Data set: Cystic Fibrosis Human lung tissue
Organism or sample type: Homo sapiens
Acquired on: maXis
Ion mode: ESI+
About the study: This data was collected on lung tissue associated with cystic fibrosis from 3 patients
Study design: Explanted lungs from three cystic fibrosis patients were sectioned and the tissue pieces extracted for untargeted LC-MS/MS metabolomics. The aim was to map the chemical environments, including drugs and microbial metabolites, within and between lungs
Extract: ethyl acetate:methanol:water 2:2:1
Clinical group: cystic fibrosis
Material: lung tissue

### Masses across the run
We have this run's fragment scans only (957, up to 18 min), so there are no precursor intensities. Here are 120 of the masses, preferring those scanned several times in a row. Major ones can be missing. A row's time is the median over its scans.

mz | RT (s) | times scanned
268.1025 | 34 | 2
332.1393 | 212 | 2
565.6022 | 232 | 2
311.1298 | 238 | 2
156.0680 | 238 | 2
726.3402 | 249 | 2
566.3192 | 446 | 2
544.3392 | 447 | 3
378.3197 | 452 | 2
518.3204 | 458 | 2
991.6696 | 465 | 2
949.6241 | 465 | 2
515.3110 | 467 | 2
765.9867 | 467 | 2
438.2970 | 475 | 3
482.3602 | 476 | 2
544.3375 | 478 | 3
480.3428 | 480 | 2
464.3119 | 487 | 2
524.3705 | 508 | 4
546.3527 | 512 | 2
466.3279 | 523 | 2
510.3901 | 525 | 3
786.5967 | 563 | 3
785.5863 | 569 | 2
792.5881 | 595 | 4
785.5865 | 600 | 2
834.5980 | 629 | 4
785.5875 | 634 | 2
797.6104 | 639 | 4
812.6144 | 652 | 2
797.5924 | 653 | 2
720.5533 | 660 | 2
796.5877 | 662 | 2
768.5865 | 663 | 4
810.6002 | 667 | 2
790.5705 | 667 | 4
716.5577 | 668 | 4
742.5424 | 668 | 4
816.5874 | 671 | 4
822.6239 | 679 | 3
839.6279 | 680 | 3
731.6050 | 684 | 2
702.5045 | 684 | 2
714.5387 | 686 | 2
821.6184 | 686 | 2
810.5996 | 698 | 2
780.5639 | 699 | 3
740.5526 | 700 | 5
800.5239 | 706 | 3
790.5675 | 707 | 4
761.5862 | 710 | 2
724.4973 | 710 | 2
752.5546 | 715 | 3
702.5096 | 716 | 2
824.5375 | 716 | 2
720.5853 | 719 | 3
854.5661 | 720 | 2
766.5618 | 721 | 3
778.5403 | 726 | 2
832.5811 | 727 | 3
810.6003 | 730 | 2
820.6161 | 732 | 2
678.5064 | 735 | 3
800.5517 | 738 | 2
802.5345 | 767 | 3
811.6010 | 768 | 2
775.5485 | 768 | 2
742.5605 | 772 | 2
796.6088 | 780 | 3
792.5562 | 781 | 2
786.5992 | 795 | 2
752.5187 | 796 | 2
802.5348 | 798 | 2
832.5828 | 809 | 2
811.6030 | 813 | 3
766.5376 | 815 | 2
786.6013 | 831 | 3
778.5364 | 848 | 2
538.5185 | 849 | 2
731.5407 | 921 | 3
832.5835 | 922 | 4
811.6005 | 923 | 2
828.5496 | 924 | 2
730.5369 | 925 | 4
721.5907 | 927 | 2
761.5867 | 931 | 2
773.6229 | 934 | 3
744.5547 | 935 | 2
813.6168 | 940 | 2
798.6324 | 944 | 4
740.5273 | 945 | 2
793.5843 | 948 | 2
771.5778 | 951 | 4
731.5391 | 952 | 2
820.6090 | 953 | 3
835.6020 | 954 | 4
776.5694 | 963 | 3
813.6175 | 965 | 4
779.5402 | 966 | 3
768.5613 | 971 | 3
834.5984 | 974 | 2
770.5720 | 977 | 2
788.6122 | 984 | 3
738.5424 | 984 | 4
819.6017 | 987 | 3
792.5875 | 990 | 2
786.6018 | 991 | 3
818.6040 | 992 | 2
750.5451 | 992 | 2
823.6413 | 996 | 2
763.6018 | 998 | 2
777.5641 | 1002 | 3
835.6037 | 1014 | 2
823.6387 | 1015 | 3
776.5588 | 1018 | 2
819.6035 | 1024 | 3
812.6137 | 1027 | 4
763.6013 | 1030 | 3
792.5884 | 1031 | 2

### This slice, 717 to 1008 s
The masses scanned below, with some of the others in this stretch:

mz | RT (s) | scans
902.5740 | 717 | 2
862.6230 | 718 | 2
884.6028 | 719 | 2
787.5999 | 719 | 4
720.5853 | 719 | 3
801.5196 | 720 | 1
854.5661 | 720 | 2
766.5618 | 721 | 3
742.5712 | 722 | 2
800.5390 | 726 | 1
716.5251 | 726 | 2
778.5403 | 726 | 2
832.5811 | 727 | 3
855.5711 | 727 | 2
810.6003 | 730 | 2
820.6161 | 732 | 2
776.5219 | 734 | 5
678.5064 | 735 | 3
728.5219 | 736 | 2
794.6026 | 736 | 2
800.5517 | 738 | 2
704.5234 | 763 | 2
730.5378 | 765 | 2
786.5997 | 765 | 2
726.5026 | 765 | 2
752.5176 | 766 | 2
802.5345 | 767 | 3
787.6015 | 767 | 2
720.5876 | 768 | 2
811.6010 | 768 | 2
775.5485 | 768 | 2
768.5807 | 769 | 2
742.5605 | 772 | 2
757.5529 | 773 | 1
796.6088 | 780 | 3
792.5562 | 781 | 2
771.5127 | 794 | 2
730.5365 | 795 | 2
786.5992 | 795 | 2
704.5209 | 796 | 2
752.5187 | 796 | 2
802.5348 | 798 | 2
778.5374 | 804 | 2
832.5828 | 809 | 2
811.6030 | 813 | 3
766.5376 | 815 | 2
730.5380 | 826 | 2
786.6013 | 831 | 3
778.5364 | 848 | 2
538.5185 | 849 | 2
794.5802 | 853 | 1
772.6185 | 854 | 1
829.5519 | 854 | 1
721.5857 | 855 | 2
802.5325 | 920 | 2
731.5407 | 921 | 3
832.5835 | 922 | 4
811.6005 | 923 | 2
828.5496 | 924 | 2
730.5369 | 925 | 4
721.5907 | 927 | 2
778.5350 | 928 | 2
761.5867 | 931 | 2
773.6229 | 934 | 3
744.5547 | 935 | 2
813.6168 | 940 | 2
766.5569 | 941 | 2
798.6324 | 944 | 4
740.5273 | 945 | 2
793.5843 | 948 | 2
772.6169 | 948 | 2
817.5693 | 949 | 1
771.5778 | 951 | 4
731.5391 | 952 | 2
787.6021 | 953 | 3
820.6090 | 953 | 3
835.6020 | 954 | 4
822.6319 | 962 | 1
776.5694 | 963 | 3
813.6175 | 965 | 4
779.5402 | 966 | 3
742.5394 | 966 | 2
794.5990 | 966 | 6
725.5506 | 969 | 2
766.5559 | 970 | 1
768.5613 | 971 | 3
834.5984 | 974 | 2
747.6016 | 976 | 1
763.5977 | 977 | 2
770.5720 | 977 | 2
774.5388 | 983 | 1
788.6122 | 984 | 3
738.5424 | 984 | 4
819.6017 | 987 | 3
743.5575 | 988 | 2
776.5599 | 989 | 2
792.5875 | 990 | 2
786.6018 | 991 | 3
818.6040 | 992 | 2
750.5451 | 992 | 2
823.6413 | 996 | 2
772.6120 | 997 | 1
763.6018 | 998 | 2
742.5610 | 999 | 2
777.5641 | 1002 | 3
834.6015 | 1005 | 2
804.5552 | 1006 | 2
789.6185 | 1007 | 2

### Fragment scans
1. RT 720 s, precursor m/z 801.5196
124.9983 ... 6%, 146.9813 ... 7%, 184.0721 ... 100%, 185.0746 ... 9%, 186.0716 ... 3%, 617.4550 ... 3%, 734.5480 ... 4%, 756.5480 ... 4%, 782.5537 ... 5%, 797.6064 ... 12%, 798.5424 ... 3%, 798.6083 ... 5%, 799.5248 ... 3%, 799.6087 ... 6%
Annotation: Tentatively the lipid PC 38:9 (C46H74NO8P, [M+H]+). What was isolated is the M+1 isotope of that ion.

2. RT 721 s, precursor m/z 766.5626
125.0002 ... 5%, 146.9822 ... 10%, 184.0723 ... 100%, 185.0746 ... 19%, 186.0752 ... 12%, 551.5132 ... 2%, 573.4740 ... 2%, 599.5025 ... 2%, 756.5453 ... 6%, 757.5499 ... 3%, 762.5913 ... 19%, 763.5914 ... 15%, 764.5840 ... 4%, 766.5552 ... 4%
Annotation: Ion C40H81NO10P+, likely [M+H]+ of C40H80NO10P; structure open. Likely class: Glycerophospholipids. This scan alone may not settle the call.

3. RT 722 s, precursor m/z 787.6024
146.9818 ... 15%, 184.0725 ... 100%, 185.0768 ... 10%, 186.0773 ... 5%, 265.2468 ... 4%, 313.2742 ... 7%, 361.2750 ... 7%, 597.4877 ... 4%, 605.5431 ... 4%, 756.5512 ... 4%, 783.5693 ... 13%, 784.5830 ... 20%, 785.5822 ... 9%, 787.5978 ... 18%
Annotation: Tentative composition C44H85NO8P+. Likely class: Glycerophospholipids. What was isolated is the M+1 isotope of that ion.

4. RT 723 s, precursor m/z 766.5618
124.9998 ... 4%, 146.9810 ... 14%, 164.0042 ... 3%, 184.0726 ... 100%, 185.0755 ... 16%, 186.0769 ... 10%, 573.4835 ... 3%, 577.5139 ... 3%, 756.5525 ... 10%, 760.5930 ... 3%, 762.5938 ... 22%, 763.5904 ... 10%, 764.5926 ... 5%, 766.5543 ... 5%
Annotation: Ion C40H81NO10P+, likely [M+H]+ of C40H80NO10P; structure open. This scan alone may not settle the call.

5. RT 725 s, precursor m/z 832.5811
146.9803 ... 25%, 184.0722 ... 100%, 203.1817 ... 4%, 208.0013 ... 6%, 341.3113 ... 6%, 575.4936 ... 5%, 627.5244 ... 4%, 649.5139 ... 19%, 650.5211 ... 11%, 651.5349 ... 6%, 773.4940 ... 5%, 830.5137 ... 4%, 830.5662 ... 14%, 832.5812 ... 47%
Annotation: Tentative composition C46H84NNaO8P+.

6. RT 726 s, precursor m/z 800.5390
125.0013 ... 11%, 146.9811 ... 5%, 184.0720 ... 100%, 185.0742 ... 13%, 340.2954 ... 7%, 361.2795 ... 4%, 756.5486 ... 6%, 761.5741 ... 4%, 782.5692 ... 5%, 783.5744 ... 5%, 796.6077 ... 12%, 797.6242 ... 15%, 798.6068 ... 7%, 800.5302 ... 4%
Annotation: Tentative composition C41H80NNaO10P+. Another ion of the same compound would help confirm this.
Fragment ions:
340.2954 C22H39NNa+
756.5486 C40H80NNaO8P+ (CO2 lost)
800.5302 C41H80NNaO10P+ (precursor)

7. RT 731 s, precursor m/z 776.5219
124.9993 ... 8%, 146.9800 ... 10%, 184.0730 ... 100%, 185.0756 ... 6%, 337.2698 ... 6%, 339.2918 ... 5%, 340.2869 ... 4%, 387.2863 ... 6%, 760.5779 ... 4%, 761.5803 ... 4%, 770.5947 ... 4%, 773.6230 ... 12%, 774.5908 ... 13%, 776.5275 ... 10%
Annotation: Ion C44H75NO8P+, likely [M+H]+ of C44H74NO8P; structure open.
Fragment ions:
337.2698 C21H37O3+
387.2863 C25H39O3+
776.5275 C44H75NO8P+ (precursor)

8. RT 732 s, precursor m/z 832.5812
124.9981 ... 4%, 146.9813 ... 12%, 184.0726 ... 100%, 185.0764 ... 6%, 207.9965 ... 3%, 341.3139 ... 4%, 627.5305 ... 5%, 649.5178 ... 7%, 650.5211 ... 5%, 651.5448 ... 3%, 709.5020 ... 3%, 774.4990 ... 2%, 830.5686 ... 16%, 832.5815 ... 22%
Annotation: Tentative composition C46H84NNaO8P+. Likely class: Glycerophospholipids.

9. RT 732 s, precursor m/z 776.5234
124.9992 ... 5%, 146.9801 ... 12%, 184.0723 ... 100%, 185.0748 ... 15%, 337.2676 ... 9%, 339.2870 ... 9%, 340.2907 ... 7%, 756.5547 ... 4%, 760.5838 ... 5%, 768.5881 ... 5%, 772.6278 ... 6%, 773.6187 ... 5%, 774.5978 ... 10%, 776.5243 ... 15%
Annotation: Ion C44H75NO8P+, likely [M+H]+ of C44H74NO8P; structure open. Likely class: Glycerophospholipids. This scan alone may not settle the call.
Fragment ions:
339.2870 C21H39O3+
776.5243 C44H75NO8P+ (precursor)

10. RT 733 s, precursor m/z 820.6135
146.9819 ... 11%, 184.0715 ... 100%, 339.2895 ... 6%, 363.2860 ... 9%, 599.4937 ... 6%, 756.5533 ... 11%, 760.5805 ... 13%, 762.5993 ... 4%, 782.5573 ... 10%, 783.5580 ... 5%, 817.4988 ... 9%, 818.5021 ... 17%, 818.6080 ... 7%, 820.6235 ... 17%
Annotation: Likely the lipid PC O-40:6 (C48H86NO7P, [M+H]+). This scan alone may not settle the call.
Fragment ions:
339.2895 C21H39O3+
363.2860 C23H39O3+
820.6235 C48H87NO7P+ (precursor)

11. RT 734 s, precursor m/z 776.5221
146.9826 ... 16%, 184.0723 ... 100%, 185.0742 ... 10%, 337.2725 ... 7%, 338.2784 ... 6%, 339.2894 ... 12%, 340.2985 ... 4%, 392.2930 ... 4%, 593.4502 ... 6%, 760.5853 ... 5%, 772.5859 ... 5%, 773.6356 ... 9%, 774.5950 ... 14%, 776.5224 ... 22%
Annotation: Ion C44H75NO8P+, likely [M+H]+ of C44H74NO8P; structure open. Likely class: Glycerophospholipids. This scan alone may not settle the call.
Fragment ions:
337.2725 C21H37O3+
338.2784 C17H41NO3P+
339.2894 C21H39O3+
340.2985 C24H38N+
776.5224 C44H75NO8P+ (precursor)

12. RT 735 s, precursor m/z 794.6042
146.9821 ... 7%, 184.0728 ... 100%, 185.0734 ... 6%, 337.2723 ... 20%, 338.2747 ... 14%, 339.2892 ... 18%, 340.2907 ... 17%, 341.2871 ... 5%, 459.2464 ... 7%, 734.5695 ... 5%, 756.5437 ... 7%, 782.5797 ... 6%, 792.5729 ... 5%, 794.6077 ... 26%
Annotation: Ion C46H85NO7P+, likely [M+H]+ of C46H84NO7P; structure open. Likely class: Glycerophospholipids.
Fragment ions:
337.2723 C21H37O3+
339.2892 C21H39O3+
459.2464 C23H40O7P+
794.6077 C46H85NO7P+ (precursor)

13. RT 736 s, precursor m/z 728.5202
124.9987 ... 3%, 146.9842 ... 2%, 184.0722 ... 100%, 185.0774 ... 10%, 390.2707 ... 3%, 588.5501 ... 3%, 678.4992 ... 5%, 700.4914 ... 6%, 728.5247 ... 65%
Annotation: Ion C40H75NO8P+, likely [M+H]+ of C40H74NO8P; structure open. Likely class: Glycerophospholipids.
Fragment ions:
678.4992 C36H73NO8P+ (C4H2 lost)
700.4914 C38H71NO8P+ (C2H4 lost)
728.5247 C40H75NO8P+ (precursor)

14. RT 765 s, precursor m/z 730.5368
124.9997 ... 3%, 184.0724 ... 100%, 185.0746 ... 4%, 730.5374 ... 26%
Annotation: Level 3: PC 32:2 | C40H76NO8P | [M+H]+.

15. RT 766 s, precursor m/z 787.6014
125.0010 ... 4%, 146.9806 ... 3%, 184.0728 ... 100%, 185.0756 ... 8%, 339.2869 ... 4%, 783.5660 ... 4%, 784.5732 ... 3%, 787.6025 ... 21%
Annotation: The ion is C44H85NO8P+. Likely class: Glycerophospholipids. What was isolated is the M+1 isotope of that ion.

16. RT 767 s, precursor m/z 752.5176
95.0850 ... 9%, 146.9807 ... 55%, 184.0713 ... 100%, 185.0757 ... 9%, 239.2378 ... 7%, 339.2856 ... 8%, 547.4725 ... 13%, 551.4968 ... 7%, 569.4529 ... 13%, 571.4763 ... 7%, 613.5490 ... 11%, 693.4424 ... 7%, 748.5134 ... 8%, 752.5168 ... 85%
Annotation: Elutes with scan 14, and the two masses fit one molecule, C40H76NO8P, as [M+H]+ there and [M+Na]+ here. That would make the ion C40H76NNaO8P+.
Fragment ions:
95.0850 C7H11+
239.2378 C16H31O+
571.4763 C32H69NaO4P+
613.5490 C39H74NaO3+
693.4424 C37H67NaO8P+ (C3H9N lost)
752.5168 C40H76NNaO8P+ (precursor)

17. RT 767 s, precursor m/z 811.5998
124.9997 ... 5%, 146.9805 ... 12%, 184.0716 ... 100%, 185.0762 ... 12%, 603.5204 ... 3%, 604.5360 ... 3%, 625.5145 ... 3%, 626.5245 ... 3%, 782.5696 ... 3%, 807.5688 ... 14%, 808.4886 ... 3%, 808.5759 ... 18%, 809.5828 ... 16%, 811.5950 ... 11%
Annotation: Likely the lipid PC 38:4 (C46H84NO8P, [M+H]+). What was isolated is the M+1 isotope of that ion.

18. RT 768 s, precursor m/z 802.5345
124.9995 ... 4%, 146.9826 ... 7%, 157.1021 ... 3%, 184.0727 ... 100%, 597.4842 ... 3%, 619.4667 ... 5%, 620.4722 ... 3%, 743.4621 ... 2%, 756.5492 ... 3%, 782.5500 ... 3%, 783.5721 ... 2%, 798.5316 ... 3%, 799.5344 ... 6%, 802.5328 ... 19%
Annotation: The ion is C44H78NNaO8P+. This scan alone may not settle the call.

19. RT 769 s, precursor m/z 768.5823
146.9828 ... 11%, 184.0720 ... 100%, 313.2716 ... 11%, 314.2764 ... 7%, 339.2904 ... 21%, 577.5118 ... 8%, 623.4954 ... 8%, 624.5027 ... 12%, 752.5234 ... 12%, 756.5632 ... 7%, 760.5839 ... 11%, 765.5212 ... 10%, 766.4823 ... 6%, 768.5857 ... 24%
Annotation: Tentatively the lipid PC O-36:4 (C44H82NO7P, [M+H]+). This scan alone may not settle the call.
Fragment ions:
313.2716 C19H37O3+
768.5857 C44H83NO7P+ (precursor)

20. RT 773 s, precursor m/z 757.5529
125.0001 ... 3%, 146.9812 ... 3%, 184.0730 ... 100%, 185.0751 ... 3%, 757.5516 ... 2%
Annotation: Likely the lipid PC 34:3 (C42H78NO8P, [M+H]+). What was isolated is the M+1 isotope of that ion.

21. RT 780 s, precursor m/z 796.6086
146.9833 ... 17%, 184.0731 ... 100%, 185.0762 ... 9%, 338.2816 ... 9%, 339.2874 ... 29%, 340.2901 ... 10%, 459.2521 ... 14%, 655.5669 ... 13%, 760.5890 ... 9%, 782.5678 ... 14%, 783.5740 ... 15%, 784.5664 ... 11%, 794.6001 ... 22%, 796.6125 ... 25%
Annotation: Tentatively the lipid PC O-38:5 (C46H84NO7P, [M+H]+). What was isolated is the M+2 isotope of that ion.

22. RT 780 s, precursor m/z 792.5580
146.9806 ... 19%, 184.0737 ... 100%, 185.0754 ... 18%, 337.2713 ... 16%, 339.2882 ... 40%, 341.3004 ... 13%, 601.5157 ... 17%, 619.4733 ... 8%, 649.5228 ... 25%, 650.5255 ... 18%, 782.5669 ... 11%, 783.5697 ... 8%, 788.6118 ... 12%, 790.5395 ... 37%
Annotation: Tentative composition C45H79NO8P+. This scan alone may not settle the call.
Fragment ions:
337.2713 C21H37O3+
339.2882 C21H39O3+
601.5157 C39H69O4+
650.5255 C39H73NO4P+

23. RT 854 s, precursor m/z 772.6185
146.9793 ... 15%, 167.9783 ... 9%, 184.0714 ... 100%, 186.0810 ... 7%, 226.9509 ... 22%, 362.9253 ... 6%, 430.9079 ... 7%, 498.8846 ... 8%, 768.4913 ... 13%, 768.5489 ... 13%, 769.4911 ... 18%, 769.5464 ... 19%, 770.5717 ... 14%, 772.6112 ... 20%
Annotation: Likely the lipid PC O-36:2 (C44H86NO7P, [M+H]+).

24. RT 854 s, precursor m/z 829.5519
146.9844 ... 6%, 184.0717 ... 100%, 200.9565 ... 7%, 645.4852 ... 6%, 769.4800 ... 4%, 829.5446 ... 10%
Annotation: Tentative composition C46H80NNaO8P+. What was isolated is the M+1 isotope of that ion.

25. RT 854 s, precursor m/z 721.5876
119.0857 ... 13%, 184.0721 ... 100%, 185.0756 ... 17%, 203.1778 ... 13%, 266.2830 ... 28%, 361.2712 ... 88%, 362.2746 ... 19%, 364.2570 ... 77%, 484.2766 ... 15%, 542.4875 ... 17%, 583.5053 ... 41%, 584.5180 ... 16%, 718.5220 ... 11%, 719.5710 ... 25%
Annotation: No confident formula. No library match.

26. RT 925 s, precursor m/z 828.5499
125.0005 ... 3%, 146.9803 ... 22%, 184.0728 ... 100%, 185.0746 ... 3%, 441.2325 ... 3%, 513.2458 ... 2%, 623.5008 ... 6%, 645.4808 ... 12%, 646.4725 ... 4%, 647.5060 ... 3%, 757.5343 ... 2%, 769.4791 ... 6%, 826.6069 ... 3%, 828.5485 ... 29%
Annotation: Tentative composition C46H80NNaO8P+.
Fragment ions:
769.4791 C43H71NaO8P+ (C3H9N lost)
828.5485 C46H80NNaO8P+ (precursor)

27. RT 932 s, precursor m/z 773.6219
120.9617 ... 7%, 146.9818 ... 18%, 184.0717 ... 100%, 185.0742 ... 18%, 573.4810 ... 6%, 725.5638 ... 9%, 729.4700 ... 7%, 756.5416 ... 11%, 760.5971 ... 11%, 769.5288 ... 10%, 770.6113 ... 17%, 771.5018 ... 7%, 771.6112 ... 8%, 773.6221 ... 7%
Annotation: Likely the lipid SM 38:2;O3 (C43H85N2O7P, [M+H]+). This scan alone may not settle the call.

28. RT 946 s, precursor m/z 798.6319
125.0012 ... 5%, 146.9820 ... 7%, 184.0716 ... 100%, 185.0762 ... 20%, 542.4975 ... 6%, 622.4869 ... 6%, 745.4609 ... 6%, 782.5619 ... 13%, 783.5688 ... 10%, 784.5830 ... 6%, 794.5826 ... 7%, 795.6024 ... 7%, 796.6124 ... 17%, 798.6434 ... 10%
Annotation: Ion C46H89NO7P+, likely [M+H]+ of C46H88NO7P; structure open. Likely class: Glycerophospholipids. This scan alone may not settle the call.

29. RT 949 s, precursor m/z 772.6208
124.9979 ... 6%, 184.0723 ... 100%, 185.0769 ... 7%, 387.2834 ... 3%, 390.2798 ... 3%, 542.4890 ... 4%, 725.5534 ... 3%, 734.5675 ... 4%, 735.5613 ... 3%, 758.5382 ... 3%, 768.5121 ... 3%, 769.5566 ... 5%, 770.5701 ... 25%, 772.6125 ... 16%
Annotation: Ion C44H87NO7P+, likely [M+H]+ of C44H86NO7P; structure open. This scan alone may not settle the call.

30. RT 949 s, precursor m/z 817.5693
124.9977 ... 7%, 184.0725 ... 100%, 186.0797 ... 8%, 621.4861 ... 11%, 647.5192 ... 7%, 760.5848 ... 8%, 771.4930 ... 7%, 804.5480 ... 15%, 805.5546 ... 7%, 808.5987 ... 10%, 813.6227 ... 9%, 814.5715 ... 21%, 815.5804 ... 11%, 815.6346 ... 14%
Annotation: Tentative composition C43H82N2O10P+.

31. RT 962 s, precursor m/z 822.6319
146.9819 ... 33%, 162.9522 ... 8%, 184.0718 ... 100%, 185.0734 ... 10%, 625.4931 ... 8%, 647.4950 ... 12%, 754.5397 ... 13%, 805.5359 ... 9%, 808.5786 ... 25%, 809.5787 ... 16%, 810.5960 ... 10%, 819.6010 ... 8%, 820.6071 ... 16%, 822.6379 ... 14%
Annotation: Tentative composition C46H90NNaO7P+. Another ion of the same compound would help confirm this.

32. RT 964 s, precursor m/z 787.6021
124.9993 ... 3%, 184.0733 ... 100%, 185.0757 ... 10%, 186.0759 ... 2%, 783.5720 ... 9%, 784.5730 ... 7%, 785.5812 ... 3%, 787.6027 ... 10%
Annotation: Tentative composition C44H85NO8P+. Likely class: Glycerophospholipids. What was isolated is the M+1 isotope of that ion.

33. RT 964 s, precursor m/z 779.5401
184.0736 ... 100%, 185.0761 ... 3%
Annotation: Likely the lipid PC 36:6 (C44H76NO8P, [M+H]+). What was isolated is the M+1 isotope of that ion.

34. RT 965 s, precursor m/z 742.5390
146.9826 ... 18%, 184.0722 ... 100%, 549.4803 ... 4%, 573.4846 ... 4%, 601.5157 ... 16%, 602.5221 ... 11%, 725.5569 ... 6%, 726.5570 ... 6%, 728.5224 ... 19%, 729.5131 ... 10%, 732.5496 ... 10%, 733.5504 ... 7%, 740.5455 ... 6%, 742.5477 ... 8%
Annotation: Tentative composition C41H77NO8P+.
Fragment ions:
573.4846 C37H65O4+
601.5157 C39H69O4+
602.5221 C35H73NO4P+
728.5224 C40H75NO8P+ (CH2 lost)

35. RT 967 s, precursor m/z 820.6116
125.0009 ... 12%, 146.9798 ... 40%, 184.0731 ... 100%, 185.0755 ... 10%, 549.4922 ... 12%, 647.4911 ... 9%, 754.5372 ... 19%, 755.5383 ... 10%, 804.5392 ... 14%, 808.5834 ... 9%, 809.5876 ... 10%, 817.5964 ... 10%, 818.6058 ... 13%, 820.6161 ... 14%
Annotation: Tentative composition C46H88NNaO7P+. Another ion of the same compound would help confirm this.

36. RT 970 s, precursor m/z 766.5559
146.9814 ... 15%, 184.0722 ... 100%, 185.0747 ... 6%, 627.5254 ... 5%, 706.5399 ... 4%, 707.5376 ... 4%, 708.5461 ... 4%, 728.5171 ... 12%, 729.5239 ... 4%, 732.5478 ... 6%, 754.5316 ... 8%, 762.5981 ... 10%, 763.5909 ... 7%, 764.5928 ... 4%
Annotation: Ion C40H81NO10P+, likely [M+H]+ of C40H80NO10P; structure open. Likely class: Glycerophospholipids. This scan alone may not settle the call.

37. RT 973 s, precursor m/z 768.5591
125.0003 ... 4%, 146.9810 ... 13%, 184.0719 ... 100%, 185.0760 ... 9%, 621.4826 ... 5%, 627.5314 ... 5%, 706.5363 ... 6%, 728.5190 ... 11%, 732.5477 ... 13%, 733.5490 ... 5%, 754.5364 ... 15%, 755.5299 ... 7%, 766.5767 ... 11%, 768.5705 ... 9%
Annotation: Tentative composition C43H79NO8P+.
Fragment ions:
627.5314 C41H71O4+
728.5190 C40H75NO8P+ (C3H4 lost)
754.5364 C42H77NO8P+ (CH2 lost)

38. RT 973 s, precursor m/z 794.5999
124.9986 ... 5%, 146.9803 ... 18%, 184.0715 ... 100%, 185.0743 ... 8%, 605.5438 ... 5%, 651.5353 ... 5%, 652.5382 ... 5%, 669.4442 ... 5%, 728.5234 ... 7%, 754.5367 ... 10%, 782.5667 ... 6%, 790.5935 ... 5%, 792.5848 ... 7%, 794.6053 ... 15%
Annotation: Ion C46H85NO7P+, likely [M+H]+ of C46H84NO7P; structure open.
Fragment ions:
652.5382 C39H75NO4P+
794.6053 C46H85NO7P+ (precursor)

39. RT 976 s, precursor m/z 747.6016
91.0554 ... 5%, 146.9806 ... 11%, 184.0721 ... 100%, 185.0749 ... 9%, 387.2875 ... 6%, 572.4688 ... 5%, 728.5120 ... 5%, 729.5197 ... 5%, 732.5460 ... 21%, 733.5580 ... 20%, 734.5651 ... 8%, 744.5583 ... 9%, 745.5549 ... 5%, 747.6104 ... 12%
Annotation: Tentative composition C41H84N2O7P+. This scan alone may not settle the call.
Fragment ions:
387.2875 C25H39O3+

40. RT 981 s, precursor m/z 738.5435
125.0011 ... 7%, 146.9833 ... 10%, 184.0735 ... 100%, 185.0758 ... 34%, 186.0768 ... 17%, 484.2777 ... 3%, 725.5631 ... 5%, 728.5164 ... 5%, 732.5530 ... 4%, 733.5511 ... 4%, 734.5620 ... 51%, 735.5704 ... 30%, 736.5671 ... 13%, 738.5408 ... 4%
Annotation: Tentative composition C42H77NO7P+. Much of the strong signal is not assigned to this ion.

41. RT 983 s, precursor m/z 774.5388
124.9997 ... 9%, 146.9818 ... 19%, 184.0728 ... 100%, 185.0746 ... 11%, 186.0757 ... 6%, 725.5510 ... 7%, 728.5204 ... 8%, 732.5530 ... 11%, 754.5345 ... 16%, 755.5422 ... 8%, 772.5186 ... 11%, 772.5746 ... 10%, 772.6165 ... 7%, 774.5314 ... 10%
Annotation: Tentative composition C45H77NO7P+. Likely class: Glycerophospholipids.

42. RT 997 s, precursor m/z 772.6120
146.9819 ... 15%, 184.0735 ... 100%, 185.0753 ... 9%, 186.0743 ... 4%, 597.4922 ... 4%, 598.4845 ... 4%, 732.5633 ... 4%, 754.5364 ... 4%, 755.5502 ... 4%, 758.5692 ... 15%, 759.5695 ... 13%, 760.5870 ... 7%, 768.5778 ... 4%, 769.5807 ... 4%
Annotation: Tentative composition C44H87NO7P+. Likely class: Glycerophospholipids.
Fragment ions:
186.0743 C8H12NO4+

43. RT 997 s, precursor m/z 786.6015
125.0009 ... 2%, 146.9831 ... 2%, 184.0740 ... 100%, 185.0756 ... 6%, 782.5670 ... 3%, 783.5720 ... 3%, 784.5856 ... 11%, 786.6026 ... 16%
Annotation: The ion is C44H85NO8P+.

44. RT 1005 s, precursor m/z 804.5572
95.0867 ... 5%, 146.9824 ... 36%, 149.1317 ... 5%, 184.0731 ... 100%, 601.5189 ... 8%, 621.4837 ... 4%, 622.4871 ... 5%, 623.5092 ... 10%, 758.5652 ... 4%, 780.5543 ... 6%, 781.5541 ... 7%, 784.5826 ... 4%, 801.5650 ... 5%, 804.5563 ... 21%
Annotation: Likely the lipid PC 38:7 (C46H78NO8P, [M+H]+).
Fragment ions:
149.1317 C11H17+
601.5189 C39H69O4+
804.5563 C46H79NO8P+ (precursor)

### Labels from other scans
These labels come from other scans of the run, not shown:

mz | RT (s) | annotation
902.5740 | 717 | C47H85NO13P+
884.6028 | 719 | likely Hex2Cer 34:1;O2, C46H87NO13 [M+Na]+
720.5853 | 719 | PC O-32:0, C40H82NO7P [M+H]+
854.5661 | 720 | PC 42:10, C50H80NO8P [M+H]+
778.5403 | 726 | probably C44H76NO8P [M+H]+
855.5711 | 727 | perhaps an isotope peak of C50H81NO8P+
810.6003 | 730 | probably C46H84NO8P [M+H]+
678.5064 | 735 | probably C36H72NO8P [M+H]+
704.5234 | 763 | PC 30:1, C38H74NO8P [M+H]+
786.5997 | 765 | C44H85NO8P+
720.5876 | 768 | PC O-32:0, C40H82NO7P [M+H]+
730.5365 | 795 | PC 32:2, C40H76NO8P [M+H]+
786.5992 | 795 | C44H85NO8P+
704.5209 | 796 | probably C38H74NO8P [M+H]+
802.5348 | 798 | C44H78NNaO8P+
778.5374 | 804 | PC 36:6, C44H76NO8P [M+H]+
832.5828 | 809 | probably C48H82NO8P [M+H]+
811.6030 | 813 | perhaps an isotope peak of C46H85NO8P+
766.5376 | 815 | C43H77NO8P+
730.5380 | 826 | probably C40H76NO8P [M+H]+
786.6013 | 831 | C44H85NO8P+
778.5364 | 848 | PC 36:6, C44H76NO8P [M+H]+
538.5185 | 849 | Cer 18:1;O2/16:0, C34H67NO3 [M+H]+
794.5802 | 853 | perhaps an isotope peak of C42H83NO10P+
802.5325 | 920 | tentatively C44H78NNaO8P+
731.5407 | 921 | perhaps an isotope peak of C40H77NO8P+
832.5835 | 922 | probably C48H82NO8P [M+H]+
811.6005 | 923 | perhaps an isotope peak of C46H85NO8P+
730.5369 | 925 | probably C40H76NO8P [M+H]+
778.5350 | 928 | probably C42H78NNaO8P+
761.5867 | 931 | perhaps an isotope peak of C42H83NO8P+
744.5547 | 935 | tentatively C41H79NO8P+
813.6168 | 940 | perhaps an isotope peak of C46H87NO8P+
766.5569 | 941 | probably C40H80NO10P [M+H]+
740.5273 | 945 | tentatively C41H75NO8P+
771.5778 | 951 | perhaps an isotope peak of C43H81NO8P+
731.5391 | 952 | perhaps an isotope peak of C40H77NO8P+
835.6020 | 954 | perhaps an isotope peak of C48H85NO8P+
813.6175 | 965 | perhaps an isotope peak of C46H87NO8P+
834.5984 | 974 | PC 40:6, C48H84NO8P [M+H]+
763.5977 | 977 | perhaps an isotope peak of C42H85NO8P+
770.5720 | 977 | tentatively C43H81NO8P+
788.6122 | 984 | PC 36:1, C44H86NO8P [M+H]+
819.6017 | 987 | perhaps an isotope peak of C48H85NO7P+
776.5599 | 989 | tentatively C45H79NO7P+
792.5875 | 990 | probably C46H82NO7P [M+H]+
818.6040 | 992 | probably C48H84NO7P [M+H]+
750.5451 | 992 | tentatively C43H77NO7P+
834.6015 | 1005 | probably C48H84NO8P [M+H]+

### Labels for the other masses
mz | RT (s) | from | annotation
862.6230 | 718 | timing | probably [M+H]+ of the molecule that gives 884.6028 (likely Hex2Cer 34:1;O2)
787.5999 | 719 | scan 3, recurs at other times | perhaps an isotope peak of C44H85NO8P+ (perhaps background, or a peak's tail)
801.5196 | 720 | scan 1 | perhaps an isotope peak of C46H75NO8P+
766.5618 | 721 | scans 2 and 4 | probably C40H80NO10P [M+H]+
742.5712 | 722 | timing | probably [M+Na]+ of the molecule that gives 720.5853 (PC O-32:0)
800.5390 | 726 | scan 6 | tentatively C41H80NNaO10P+
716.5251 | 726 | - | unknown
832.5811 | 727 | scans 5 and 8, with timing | probably [M+Na]+ of the molecule that gives 810.6003 (C46H84NO8P)
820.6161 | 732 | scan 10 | likely PC O-40:6, C48H86NO7P [M+H]+
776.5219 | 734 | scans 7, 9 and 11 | probably C44H74NO8P [M+H]+
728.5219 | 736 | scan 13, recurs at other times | probably C40H74NO8P [M+H]+ (perhaps background, or a peak's tail)
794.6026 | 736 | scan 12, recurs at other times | probably C46H84NO7P [M+H]+ (perhaps background, or a peak's tail)
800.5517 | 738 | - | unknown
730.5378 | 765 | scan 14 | PC 32:2, C40H76NO8P [M+H]+
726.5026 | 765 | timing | probably [M+Na]+ of the molecule that gives 704.5234 (PC 30:1)
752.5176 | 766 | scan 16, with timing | probably [M+Na]+ of the molecule that gives 730.5378 (PC 32:2)
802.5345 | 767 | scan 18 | probably C44H78NNaO8P+
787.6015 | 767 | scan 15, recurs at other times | perhaps an isotope peak of C44H85NO8P+ (perhaps background, or a peak's tail)
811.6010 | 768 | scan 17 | perhaps an isotope peak of C46H85NO8P+
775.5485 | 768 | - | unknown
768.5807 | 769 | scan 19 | tentatively PC O-36:4, C44H82NO7P [M+H]+
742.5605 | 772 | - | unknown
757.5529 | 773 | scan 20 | perhaps an isotope peak of C42H79NO8P+
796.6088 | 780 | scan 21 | perhaps an isotope peak of C46H85NO7P+
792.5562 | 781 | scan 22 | tentatively C45H79NO8P+
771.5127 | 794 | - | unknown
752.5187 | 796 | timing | probably [M+Na]+ of the molecule that gives 730.5365 (PC 32:2)
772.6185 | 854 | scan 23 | likely PC O-36:2, C44H86NO7P [M+H]+
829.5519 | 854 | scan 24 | perhaps an isotope peak of C46H80NNaO8P+
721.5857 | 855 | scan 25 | unknown
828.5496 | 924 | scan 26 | tentatively C46H80NNaO8P+
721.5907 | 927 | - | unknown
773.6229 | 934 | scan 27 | likely SM 38:2;O3, C43H85N2O7P [M+H]+
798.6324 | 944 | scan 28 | probably C46H88NO7P [M+H]+
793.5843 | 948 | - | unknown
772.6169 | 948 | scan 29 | probably C44H86NO7P [M+H]+
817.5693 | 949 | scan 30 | tentatively C43H82N2O10P+
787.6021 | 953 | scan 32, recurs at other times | perhaps an isotope peak of C44H85NO8P+ (perhaps background, or a peak's tail)
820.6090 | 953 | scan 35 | tentatively C46H88NNaO7P+
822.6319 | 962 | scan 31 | tentatively C46H90NNaO7P+
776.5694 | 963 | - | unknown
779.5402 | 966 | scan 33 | perhaps an isotope peak of C44H77NO8P+
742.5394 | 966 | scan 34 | tentatively C41H77NO8P+
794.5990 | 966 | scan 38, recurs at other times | probably C46H84NO7P [M+H]+ (perhaps background, or a peak's tail)
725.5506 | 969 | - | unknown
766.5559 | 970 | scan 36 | probably C40H80NO10P [M+H]+
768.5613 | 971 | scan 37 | tentatively C43H79NO8P+
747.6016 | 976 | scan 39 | tentatively C41H84N2O7P+
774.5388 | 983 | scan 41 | tentatively C45H77NO7P+
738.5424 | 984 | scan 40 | tentatively C42H77NO7P+ (the spectrum may be mixed)
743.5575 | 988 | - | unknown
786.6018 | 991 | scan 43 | C44H85NO8P+
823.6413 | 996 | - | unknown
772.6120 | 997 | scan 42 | tentatively C44H87NO7P+
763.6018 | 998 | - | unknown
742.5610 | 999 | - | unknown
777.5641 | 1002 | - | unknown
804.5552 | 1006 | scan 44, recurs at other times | likely PC 38:7, C46H78NO8P [M+H]+ (perhaps background, or a peak's tail)
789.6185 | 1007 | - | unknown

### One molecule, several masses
- At 719 s, 2 masses probably come from one molecule, likely Hex2Cer 34:1;O2 (C46H87NO13): 884.6028 [M+Na]+ and 862.6230 [M+H]+.
- At 719 s, 2 masses probably come from one molecule, PC O-32:0 (C40H82NO7P): 720.5853 [M+H]+ and 742.5712 [M+Na]+.
- At 730 s, 2 masses probably come from one molecule, C46H84NO8P: 810.6003 [M+H]+ and 832.5811 [M+Na]+.
- At 763 s, 2 masses probably come from one molecule, PC 30:1 (C38H74NO8P): 704.5234 [M+H]+ and 726.5026 [M+Na]+.
- At 765 s, 2 masses probably come from one molecule, PC 32:2 (C40H76NO8P): 730.5378 [M+H]+ and 752.5176 [M+Na]+.
- At 795 s, 2 masses probably come from one molecule, PC 32:2 (C40H76NO8P): 730.5365 [M+H]+ and 752.5187 [M+Na]+.